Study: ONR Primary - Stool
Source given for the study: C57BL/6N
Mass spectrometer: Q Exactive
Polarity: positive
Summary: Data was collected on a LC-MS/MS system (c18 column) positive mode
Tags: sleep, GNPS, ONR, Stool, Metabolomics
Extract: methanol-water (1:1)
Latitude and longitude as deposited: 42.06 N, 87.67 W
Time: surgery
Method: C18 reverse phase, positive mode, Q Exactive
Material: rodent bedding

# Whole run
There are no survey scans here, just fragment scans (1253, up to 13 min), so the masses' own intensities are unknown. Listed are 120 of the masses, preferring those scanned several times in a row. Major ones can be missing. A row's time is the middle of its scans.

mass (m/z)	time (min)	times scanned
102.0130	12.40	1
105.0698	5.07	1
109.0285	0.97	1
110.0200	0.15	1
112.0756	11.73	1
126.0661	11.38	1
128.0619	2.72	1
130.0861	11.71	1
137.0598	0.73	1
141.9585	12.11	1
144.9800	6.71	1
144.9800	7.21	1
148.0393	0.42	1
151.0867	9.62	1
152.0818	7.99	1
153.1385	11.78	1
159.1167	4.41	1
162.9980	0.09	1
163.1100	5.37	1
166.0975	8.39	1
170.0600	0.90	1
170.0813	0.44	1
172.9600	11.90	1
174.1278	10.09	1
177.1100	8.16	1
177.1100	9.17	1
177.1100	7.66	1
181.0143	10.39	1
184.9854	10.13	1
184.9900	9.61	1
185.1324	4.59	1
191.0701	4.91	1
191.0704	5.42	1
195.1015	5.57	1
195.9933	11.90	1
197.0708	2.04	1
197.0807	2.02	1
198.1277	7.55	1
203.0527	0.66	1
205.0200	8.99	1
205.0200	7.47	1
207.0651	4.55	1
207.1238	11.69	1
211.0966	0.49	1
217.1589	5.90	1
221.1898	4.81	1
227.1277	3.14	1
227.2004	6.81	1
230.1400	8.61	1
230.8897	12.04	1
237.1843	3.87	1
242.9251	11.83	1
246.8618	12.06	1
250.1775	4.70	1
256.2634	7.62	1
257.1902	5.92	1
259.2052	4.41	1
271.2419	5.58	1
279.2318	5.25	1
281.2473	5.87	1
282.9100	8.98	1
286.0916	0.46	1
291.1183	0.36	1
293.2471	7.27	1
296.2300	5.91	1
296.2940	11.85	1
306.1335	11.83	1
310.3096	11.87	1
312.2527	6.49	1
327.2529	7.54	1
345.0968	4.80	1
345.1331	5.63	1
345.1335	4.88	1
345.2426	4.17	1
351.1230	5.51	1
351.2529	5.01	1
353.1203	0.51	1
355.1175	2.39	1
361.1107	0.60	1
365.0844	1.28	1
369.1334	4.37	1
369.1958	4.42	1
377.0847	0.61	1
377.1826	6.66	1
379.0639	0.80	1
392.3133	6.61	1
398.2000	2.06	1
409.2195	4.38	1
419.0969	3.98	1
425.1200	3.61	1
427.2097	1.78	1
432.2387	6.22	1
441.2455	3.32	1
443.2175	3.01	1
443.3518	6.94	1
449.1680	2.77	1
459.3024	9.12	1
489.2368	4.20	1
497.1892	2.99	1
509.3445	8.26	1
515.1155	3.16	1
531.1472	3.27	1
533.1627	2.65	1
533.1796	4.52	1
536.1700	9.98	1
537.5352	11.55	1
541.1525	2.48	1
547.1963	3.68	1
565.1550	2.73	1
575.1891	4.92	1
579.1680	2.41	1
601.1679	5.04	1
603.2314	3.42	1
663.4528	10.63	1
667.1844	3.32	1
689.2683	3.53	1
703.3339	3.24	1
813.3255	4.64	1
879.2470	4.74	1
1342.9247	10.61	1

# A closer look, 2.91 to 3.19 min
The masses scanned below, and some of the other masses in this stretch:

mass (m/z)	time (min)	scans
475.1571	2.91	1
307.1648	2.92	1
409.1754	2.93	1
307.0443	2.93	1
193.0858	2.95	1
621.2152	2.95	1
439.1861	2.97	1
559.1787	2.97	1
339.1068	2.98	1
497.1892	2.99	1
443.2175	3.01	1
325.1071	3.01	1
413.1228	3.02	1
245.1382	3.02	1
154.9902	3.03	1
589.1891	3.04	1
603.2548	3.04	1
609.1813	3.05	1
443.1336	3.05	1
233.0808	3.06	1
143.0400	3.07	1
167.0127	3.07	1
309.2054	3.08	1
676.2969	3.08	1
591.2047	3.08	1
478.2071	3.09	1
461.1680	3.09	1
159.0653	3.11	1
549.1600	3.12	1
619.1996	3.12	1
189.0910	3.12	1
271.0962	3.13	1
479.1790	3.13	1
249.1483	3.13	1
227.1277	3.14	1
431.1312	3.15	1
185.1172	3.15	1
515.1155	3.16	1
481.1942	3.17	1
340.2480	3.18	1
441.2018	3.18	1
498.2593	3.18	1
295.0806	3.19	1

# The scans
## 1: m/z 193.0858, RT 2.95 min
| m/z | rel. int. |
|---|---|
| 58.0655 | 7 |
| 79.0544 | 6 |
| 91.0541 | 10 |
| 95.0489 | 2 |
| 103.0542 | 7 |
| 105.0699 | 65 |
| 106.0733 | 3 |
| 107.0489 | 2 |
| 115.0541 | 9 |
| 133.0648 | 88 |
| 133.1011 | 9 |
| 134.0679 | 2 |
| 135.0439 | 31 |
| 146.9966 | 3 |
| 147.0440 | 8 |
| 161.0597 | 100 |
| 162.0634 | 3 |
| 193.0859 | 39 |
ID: C11H14O4, seen as [M+H-H2O]+. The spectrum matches Sinapyl alcohol, COc1cc(C=CCO)cc(OC)c1O (MSI level 2). Class: Phenols.
Fragment ions: 79.0544 C6H7+; 91.0541 C7H7+ benzyl/tropylium; 95.0489 C6H7O+ (C5H6O2 lost); 103.0542 C8H7+ (C3H6O3 lost); 105.0699 C8H9+ (C3H4O3 lost); 115.0541 C9H7+ (C2H6O3 lost); 133.0648 C9H9O+ (C2H4O2 lost); 135.0439 C8H7O2+ (C3H6O lost); 147.0440 C9H7O2+ (C2H6O lost); 161.0597 C10H9O2+ (CH4O lost); 193.0859 C11H13O3+ precursor

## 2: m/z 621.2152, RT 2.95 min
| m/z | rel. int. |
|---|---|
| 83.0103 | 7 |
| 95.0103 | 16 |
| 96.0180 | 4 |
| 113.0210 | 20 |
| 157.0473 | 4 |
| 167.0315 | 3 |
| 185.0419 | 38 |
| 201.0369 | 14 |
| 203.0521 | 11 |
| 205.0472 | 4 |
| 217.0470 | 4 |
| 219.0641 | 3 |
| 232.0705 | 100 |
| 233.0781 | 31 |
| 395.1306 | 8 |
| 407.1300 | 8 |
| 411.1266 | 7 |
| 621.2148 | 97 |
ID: [M+Na]+ of C28H38O14; a weak lead is COc1cc(C(O)C(COC2OC(CO)C(O)C(O)C2O)Oc2c(OC)cc(C=CCO)cc2OC)cc(OC)c1O or something close to it.
Chance of each structure for C28H38O14 [M+Na]+: COc1cc(C(O)C(COC2OC(CO)C(O)C(O)C2O)Oc2c(OC)cc(C=CCO)cc2OC)cc(OC)c1O, p=12%; COc1cc(C(O)C(COC2C(O)OC(CO)C(O)C2O)Oc2c(OC)cc(C=CCO)cc2OC)cc(OC)c1O, p=4%; COc1cc(C(OC2OC(CO)C(O)C(O)C2O)C(CO)Oc2c(OC)cc(C=CCO)cc2OC)cc(OC)c1O, p=4%; something else, p=80%
Fragment ions: 83.0103 C2H4NaO2+; 95.0103 C3H4NaO2+; 113.0210 C3H6NaO3+; 185.0419 C6H10NaO5+; 201.0369 C6H10NaO6+; 203.0521 C6H12NaO6+; 205.0472 C9H10NaO4+; 217.0470 C10H10NaO4+; 232.0705 C11H13NaO4+•; 233.0781 C11H14NaO4+; 395.1306 C17H24NaO9+; 407.1300 C18H24NaO9+; 411.1266 C17H24NaO10+; 621.2148 C28H38NaO14+ precursor

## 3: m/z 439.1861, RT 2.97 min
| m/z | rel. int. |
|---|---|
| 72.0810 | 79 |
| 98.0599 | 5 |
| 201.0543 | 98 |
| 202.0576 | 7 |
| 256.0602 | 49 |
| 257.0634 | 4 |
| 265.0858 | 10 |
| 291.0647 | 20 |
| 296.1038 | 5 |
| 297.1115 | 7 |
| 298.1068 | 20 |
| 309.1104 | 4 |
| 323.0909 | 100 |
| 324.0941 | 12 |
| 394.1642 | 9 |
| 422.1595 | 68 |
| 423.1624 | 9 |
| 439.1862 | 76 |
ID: C24H27N2O6+; most likely C24H26N2O6 as [M+H]+. No structure assigned.
Fragment ions: 72.0810 C4H10N+; 98.0599 C5H8NO+; 201.0543 C12H9O3+; 256.0602 C14H10NO4+; 265.0858 C17H13O3+; 291.0647 C18H11O4+; 297.1115 C18H17O4+; 298.1068 C17H16NO4+; 323.0909 C19H15O5+; 394.1642 C23H24NO5+ (CH3NO lost); 422.1595 C24H24NO6+ (NH3 lost); 439.1862 C24H27N2O6+ precursor

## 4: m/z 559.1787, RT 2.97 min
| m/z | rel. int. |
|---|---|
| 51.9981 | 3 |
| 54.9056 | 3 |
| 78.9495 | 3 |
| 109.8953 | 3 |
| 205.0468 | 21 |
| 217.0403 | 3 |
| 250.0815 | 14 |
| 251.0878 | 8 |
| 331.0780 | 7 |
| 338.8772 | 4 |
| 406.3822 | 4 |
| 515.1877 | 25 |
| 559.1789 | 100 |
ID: Best ion formula, uncertain: C26H32NaO12+.
Fragment ions: 205.0468 C9H10NaO4+; 250.0815 C11H15NaO5+•; 331.0780 C15H16NaO7+; 515.1877 C25H32NaO10+ (CO2 lost); 559.1789 C26H32NaO12+ precursor

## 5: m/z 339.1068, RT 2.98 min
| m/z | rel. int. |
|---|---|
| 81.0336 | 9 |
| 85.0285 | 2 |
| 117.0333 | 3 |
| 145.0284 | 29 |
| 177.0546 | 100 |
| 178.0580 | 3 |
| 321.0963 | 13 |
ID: Composition C16H19O8+; not identified further. Class: Cinnamic acids and derivatives.
Fragment ions: 81.0336 C5H5O+; 145.0284 C9H5O2+; 177.0546 C10H9O3+; 321.0963 C16H17O7+ (H2O lost)

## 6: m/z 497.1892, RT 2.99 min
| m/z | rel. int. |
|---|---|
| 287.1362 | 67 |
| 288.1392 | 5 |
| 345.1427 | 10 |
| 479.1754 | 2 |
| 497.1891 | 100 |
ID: Tentative formulas, best first: C24H30N2NaO8+ 0.23.

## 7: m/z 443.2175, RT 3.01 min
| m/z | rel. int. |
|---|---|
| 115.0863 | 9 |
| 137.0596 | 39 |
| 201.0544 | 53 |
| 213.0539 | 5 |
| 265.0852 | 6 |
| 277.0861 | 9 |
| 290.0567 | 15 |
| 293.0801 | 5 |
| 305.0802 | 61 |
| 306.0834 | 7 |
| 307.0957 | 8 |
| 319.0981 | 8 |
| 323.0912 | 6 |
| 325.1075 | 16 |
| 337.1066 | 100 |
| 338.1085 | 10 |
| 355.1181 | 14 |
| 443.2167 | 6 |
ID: Best ion formula, uncertain: C24H31N2O6+. Much of the strong signal is not assigned to this ion.

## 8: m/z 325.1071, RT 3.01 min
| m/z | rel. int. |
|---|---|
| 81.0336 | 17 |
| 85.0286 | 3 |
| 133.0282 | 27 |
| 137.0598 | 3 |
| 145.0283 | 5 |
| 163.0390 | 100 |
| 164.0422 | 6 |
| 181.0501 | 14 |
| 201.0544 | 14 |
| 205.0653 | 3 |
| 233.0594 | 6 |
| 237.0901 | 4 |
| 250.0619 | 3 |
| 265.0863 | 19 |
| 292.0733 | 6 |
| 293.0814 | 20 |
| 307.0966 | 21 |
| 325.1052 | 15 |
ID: Composition C19H17O5+; not identified further.
Fragment ions: 81.0336 C5H5O+; 133.0282 C8H5O2+; 145.0283 C9H5O2+; 163.0390 C9H7O3+; 181.0501 C9H9O4+; 201.0544 C12H9O3+; 233.0594 C16H9O2+ (C3H8O3 lost); 237.0901 C16H13O2+ (C3H4O3 lost); 265.0863 C17H13O3+ (C2H4O2 lost); 293.0814 C18H13O4+ (CH4O lost); 307.0966 C19H15O4+ (H2O lost); 325.1052 C19H17O5+ precursor

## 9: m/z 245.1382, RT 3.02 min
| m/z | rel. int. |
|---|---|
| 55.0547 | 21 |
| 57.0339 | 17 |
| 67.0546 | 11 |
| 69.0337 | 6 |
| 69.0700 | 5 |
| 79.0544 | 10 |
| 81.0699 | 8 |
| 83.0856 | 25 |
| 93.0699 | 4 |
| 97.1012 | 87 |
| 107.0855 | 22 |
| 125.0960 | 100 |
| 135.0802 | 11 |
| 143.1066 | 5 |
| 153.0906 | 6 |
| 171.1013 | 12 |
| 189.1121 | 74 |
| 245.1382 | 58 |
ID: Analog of Diethyl 2-methyl-3-oxosuccinate (CCOC(=O)C(=O)C(C)C(=O)OCC); mass difference +42.0470, +C3H6. Ion C12H21O5+, neutral C12H20O5. The scaffold is a hypothesis.
Fragment ions: 55.0547 C4H7+; 57.0339 C3H5O+; 67.0546 C5H7+; 69.0337 C4H5O+; 69.0700 C5H9+; 79.0544 C6H7+; 81.0699 C6H9+; 83.0856 C6H11+; 93.0699 C7H9+; 97.1012 C7H13+; 107.0855 C8H11+; 125.0960 C8H13O+; 135.0802 C9H11O+; 153.0906 C9H13O2+ (C3H8O3 lost); 171.1013 C9H15O3+ (C3H6O2 lost); 189.1121 C9H17O4+ (C3H4O lost); 245.1382 C12H21O5+ precursor

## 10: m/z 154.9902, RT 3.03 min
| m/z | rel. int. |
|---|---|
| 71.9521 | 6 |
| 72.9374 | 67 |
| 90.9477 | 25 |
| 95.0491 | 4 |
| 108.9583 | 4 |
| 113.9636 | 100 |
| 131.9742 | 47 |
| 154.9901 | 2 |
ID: Reads as inorganic or metal-containing ion.

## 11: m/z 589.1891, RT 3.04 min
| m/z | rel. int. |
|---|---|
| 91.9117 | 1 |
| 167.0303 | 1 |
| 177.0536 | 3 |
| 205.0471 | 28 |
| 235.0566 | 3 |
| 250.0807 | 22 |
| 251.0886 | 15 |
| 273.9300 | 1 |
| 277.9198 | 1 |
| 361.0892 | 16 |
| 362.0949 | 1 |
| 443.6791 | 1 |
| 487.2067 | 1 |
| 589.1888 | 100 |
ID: C27H34NaO13+; most likely C27H34O13 as [M+Na]+. No structure assigned.
Chance of each structure for C27H34O13 [M+Na]+: COc1cc(C=CC(=O)OCC2OC(Oc3c(OC)cc(CC(O)CO)cc3OC)C(O)C(O)C2O)ccc1O (in silico), p=14%; something else, p=86%
Fragment ions: 177.0536 C10H9O3+; 205.0471 C9H10NaO4+; 235.0566 C10H12NaO5+; 250.0807 C11H15NaO5+•; 251.0886 C11H16NaO5+; 361.0892 C16H18NaO8+; 589.1888 C27H34NaO13+ precursor

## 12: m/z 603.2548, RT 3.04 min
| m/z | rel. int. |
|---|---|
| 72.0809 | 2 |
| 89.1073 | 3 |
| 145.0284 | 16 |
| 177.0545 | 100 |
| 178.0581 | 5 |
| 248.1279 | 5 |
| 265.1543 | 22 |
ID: Composition C30H39N2O11+; not identified further.
Fragment ions: 145.0284 C9H5O2+; 177.0545 C10H9O3+; 248.1279 C14H18NO3+; 265.1543 C14H21N2O3+

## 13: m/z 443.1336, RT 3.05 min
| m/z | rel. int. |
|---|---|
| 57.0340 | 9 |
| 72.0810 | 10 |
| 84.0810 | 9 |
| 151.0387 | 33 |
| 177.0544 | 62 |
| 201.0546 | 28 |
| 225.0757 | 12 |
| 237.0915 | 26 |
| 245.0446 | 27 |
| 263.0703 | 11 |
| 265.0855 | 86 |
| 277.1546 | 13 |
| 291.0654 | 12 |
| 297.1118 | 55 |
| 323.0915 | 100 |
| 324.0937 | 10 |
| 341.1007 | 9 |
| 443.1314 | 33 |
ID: Best ion formula, uncertain: C23H23O9+.
Fragment ions: 57.0340 C3H5O+; 151.0387 C8H7O3+; 177.0544 C10H9O3+; 201.0546 C12H9O3+; 225.0757 C11H13O5+; 237.0915 C16H13O2+; 245.0446 C13H9O5+; 263.0703 C17H11O3+; 265.0855 C17H13O3+; 291.0654 C18H11O4+; 297.1118 C18H17O4+; 323.0915 C19H15O5+; 341.1007 C19H17O6+; 443.1314 C23H23O9+ precursor

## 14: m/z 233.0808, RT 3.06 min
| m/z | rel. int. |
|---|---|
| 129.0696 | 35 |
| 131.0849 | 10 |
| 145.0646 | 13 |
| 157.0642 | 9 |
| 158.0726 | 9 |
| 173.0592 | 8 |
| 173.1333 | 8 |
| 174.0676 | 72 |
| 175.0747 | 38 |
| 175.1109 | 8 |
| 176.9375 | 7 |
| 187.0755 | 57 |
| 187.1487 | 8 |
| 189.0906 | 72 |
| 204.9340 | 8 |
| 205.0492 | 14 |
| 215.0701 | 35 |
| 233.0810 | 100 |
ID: Composition C13H13O4+; not identified further.
Fragment ions: 129.0696 C10H9+; 131.0849 C10H11+; 145.0646 C10H9O+ (C3H4O3 lost); 157.0642 C11H9O+ (C2H4O3 lost); 158.0726 C11H10O+•; 173.0592 C11H9O2+ (C2H4O2 lost); 174.0676 C11H10O2+•; 175.0747 C11H11O2+ (C2H2O2 lost); 187.0755 C12H11O2+ (CH2O2 lost); 189.0906 C12H13O2+ (CO2 lost); 205.0492 C11H9O4+ (C2H4 lost); 215.0701 C13H11O3+ (H2O lost); 233.0810 C13H13O4+ precursor

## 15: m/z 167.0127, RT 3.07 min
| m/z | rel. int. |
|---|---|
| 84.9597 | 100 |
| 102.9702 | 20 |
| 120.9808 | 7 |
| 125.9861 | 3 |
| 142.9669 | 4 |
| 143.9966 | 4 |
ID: Reads as inorganic or metal-containing ion.

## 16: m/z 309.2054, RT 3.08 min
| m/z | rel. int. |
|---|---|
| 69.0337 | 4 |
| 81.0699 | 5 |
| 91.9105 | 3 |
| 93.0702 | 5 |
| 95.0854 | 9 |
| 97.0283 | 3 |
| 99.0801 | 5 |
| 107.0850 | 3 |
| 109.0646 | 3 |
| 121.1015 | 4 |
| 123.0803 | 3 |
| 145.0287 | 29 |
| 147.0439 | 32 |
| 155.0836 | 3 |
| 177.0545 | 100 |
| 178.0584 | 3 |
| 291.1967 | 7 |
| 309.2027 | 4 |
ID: Best ion formula, uncertain: C18H29O4+. This ion alone may not settle the call. Much of the strong signal is not assigned to this ion.

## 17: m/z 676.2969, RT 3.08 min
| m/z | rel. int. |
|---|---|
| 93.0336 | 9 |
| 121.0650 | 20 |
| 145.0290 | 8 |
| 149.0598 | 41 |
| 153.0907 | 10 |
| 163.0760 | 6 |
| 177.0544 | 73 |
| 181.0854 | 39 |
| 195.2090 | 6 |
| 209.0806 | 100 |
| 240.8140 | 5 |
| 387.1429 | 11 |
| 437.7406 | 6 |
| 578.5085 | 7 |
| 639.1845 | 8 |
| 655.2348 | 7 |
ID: C34H46NO13+; most likely C34H42O13 as [M+NH4]+. No structure assigned.
Fragment ions: 93.0336 C6H5O+; 121.0650 C8H9O+; 145.0290 C9H5O2+; 149.0598 C9H9O2+; 153.0907 C9H13O2+; 163.0760 C10H11O2+; 177.0544 C10H9O3+; 181.0854 C10H13O3+; 209.0806 C11H13O4+; 387.1429 C21H23O7+

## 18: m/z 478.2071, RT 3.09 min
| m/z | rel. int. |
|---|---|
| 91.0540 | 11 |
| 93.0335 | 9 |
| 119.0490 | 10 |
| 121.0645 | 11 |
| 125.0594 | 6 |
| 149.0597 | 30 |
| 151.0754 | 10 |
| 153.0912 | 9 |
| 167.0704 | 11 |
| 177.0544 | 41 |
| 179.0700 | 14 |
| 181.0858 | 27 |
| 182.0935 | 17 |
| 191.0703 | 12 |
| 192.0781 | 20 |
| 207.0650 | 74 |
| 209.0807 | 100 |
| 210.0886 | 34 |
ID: Best ion formula, uncertain: C24H32NO9+.
Fragment ions: 91.0540 C7H7+; 93.0335 C6H5O+; 119.0490 C8H7O+; 121.0645 C8H9O+; 125.0594 C7H9O2+; 149.0597 C9H9O2+; 151.0754 C9H11O2+; 153.0912 C9H13O2+; 167.0704 C9H11O3+; 177.0544 C10H9O3+; 179.0700 C10H11O3+; 181.0858 C10H13O3+; 182.0935 C10H14O3+•; 191.0703 C11H11O3+; 192.0781 C11H12O3+•; 207.0650 C11H11O4+; 209.0807 C11H13O4+; 210.0886 C11H14O4+•

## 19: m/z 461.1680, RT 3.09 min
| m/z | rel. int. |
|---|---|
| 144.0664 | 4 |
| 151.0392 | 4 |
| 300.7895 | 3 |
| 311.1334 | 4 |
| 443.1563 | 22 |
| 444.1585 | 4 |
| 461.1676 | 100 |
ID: C24H26N2NaO6+; most likely C24H26N2O6 as [M+Na]+. No structure assigned. This ion alone may not settle the call.
Fragment ions: 144.0664 C6H10NO3+; 151.0392 C8H7O3+; 443.1563 C24H24N2NaO5+ (H2O lost); 461.1676 C24H26N2NaO6+ precursor

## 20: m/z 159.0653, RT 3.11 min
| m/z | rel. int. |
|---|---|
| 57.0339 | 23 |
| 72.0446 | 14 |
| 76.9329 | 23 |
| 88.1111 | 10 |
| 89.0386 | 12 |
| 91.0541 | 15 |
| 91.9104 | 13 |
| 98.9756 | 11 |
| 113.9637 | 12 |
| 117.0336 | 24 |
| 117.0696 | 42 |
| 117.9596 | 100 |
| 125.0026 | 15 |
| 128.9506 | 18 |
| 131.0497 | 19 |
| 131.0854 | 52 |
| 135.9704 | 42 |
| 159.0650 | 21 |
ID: Best ion formula, uncertain: C7H11O4+. A better scan would help confirm this.

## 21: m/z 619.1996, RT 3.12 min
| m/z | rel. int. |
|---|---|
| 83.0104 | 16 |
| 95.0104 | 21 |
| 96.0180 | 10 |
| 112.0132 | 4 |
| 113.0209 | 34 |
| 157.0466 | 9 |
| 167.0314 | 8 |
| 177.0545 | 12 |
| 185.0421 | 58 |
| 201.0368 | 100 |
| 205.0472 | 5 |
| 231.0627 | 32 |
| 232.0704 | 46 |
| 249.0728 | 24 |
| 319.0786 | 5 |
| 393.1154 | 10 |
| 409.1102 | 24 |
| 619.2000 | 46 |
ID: C28H36NaO14+; most likely C28H36O14 as [M+Na]+. No structure assigned.
Fragment ions: 83.0104 C2H4NaO2+; 95.0104 C3H4NaO2+; 113.0209 C3H6NaO3+; 157.0466 C5H10NaO4+; 167.0314 C6H8NaO4+; 177.0545 C10H9O3+; 185.0421 C6H10NaO5+; 201.0368 C6H10NaO6+; 205.0472 C9H10NaO4+; 231.0627 C11H12NaO4+; 232.0704 C11H13NaO4+•; 249.0728 C11H14NaO5+; 319.0786 C14H16NaO7+; 393.1154 C17H22NaO9+; 409.1102 C17H22NaO10+; 619.2000 C28H36NaO14+ precursor

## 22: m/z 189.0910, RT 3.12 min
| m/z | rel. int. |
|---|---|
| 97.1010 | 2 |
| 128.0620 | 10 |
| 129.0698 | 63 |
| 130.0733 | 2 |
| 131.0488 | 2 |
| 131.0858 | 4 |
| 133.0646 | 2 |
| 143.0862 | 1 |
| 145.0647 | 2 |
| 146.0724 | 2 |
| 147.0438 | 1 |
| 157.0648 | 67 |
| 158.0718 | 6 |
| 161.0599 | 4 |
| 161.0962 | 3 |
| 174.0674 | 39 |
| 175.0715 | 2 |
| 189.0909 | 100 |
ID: Composition C12H13O2+; not identified further.
Fragment ions: 128.0620 C10H8+•; 129.0698 C10H9+ (C2H4O2 lost); 131.0858 C10H11+ (C2H2O2 lost); 157.0648 C11H9O+ (CH4O lost); 161.0599 C10H9O2+ (C2H4 lost); 161.0962 C11H13O+ (CO lost); 174.0674 C11H10O2+•; 189.0909 C12H13O2+ precursor

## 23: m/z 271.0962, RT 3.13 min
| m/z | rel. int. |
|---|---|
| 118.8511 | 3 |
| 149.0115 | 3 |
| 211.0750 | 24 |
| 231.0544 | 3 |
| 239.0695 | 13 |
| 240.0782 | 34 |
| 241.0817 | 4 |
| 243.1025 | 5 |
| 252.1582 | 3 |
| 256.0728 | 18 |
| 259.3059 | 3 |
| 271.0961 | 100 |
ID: C16H15O4+; most likely C16H14O4 as [M+H]+. No structure assigned.
Chance of each structure for C16H14O4 [M+H]+: COc1cc(O)c2c(ccc3cc(OC)c(O)cc32)c1 (in silico), p=7%; 3,5-dimethoxy-2,7-phenanthrenediol, COc1cc2c(ccc3cc(O)cc(OC)c32)cc1O, p=6%; COc1cc(O)c2c(ccc3cc(O)c(OC)cc32)c1 (in silico), p=3%; something else, p=84%
Fragment ions: 211.0750 C14H11O2+ (C2H4O2 lost); 239.0695 C15H11O3+ (CH4O lost); 240.0782 C15H12O3+•; 243.1025 C15H15O3+ (CO lost); 256.0728 C15H12O4+•; 271.0961 C16H15O4+ precursor

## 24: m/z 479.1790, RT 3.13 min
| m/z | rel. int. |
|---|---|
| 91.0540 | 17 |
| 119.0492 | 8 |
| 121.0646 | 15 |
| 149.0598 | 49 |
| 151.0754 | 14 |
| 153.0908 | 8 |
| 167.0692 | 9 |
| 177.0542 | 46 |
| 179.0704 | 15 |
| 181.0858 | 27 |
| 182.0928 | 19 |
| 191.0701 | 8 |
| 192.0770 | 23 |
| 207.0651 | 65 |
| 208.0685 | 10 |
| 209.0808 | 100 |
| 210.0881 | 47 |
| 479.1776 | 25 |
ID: Small ions: 151.0754 C9H11O2+, 121.0646 C8H9O+, 91.0540 C7H7+. Commonly read as 91.0540 (benzyl or tropylium), though other structures fit.

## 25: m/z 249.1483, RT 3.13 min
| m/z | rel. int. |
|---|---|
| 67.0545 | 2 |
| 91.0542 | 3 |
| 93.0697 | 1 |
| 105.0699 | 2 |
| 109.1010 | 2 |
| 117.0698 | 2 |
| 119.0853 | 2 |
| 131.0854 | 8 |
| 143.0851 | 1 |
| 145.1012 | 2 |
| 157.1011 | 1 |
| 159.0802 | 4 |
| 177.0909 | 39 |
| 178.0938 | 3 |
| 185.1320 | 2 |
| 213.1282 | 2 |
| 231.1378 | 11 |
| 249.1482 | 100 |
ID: Composition C15H21O3+; not identified further.
Fragment ions: 67.0545 C5H7+; 91.0542 C7H7+; 105.0699 C8H9+; 109.1010 C8H13+; 117.0698 C9H9+; 119.0853 C9H11+; 131.0854 C10H11+; 145.1012 C11H13+; 159.0802 C11H11O+ (C4H10O2 lost); 177.0909 C11H13O2+ (C4H8O lost); 185.1320 C14H17+ (CH2O2 + H2O lost); 213.1282 C15H17O+ (2 H2O lost); 231.1378 C15H19O2+ (H2O lost); 249.1482 C15H21O3+ precursor

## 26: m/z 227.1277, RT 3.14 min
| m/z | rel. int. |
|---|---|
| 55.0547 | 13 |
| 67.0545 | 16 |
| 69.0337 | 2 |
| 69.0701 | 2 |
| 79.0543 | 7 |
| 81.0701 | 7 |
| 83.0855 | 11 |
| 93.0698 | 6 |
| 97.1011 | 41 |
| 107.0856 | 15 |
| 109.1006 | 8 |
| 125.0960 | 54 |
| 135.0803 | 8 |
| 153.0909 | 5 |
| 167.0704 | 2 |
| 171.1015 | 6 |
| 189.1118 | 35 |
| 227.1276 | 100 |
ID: Composition C12H19O4+; not identified further.
Fragment ions: 55.0547 C4H7+; 67.0545 C5H7+; 79.0543 C6H7+; 81.0701 C6H9+; 83.0855 C6H11+; 93.0698 C7H9+; 97.1011 C7H13+; 107.0856 C8H11+; 109.1006 C8H13+; 125.0960 C8H13O+; 135.0803 C9H11O+ (C3H8O3 lost); 153.0909 C9H13O2+ (C3H6O2 lost); 171.1015 C9H15O3+ (C3H4O lost); 189.1118 C9H17O4+ (C3H2 lost); 227.1276 C12H19O4+ precursor

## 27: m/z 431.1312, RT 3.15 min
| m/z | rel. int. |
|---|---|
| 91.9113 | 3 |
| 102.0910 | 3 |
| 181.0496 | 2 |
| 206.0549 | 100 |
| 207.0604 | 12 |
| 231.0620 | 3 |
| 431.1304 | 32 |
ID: C20H24NaO9+; most likely C20H24O9 as [M+Na]+. No structure assigned.
Chance of each structure for C20H24O9 [M+Na]+: COc1cc(C(=O)C(CO)Oc2c(OC)cc(CO)cc2OC)cc(OC)c1O (in silico), p=14%; something else, p=86%
Fragment ions: 206.0549 C9H11NaO4+•; 431.1304 C20H24NaO9+ precursor

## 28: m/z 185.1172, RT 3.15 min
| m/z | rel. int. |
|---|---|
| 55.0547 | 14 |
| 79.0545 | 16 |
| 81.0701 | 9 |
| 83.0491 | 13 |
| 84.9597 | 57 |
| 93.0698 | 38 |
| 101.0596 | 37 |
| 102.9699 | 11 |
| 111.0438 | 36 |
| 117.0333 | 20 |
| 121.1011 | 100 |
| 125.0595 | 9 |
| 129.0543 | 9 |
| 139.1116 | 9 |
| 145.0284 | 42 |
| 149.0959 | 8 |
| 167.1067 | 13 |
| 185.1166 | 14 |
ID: C10H17O3+; most likely C10H16O3 as [M+H]+. No structure assigned.
Fragment ions: 55.0547 C4H7+; 79.0545 C6H7+; 81.0701 C6H9+; 83.0491 C5H7O+; 93.0698 C7H9+ (C3H8O3 lost); 101.0596 C5H9O2+ (C5H8O lost); 111.0438 C6H7O2+ (C4H10O lost); 121.1011 C9H13+ (CH2O2 + H2O lost); 125.0595 C7H9O2+ (C3H8O lost); 129.0543 C6H9O3+ (C4H8 lost); 139.1116 C9H15O+ (CH2O2 lost); 149.0959 C10H13O+ (2 H2O lost); 167.1067 C10H15O2+ (H2O lost); 185.1166 C10H17O3+ precursor

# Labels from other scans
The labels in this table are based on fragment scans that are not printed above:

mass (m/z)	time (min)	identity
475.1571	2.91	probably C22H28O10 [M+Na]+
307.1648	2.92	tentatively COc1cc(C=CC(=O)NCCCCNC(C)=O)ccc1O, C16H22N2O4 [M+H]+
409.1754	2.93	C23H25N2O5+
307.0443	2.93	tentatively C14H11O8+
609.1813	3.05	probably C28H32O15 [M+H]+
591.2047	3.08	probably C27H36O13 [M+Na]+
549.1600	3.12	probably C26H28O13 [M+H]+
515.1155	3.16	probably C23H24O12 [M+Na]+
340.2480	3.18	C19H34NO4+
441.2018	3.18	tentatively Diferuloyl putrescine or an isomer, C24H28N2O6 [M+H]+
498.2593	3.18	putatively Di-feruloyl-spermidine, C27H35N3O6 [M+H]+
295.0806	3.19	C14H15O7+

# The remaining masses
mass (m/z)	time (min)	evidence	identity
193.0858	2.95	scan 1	putatively Sinapyl alcohol, C11H14O4 [M+H-H2O]+
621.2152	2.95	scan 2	tentatively COc1cc(C(O)C(COC2OC(CO)C(O)C(O)C2O)Oc2c(OC)cc(C=CCO)cc2OC)cc(OC)c1O or an isomer, C28H38O14 [M+Na]+
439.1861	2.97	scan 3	probably C24H26N2O6 [M+H]+
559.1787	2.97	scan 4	tentatively C26H32NaO12+
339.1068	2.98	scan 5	C16H19O8+
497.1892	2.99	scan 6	unassigned
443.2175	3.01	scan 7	tentatively C24H31N2O6+ (the spectrum may be mixed)
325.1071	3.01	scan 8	C19H17O5+
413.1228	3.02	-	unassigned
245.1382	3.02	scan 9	C12H21O5+
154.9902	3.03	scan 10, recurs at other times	probably an inorganic or metal-containing ion (perhaps background, or a peak's tail)
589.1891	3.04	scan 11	probably C27H34O13 [M+Na]+
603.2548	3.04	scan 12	C30H39N2O11+
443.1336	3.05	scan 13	tentatively C23H23O9+
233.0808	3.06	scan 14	C13H13O4+
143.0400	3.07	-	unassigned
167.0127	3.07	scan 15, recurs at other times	probably an inorganic or metal-containing ion (perhaps background, or a peak's tail)
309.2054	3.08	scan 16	tentatively C18H29O4+ (the spectrum may be mixed)
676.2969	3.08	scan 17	probably C34H42O13 [M+NH4]+
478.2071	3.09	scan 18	tentatively C24H32NO9+
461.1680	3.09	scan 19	probably C24H26N2O6 [M+Na]+
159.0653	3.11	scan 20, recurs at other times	tentatively C7H11O4+ (perhaps background, or a peak's tail)
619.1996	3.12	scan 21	probably C28H36O14 [M+Na]+
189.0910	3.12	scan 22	C12H13O2+
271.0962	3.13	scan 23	probably C16H14O4 [M+H]+
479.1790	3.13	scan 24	unassigned
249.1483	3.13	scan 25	C15H21O3+
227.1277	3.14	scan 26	C12H19O4+
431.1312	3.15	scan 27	probably C20H24O9 [M+Na]+
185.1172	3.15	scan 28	probably C10H16O3 [M+H]+
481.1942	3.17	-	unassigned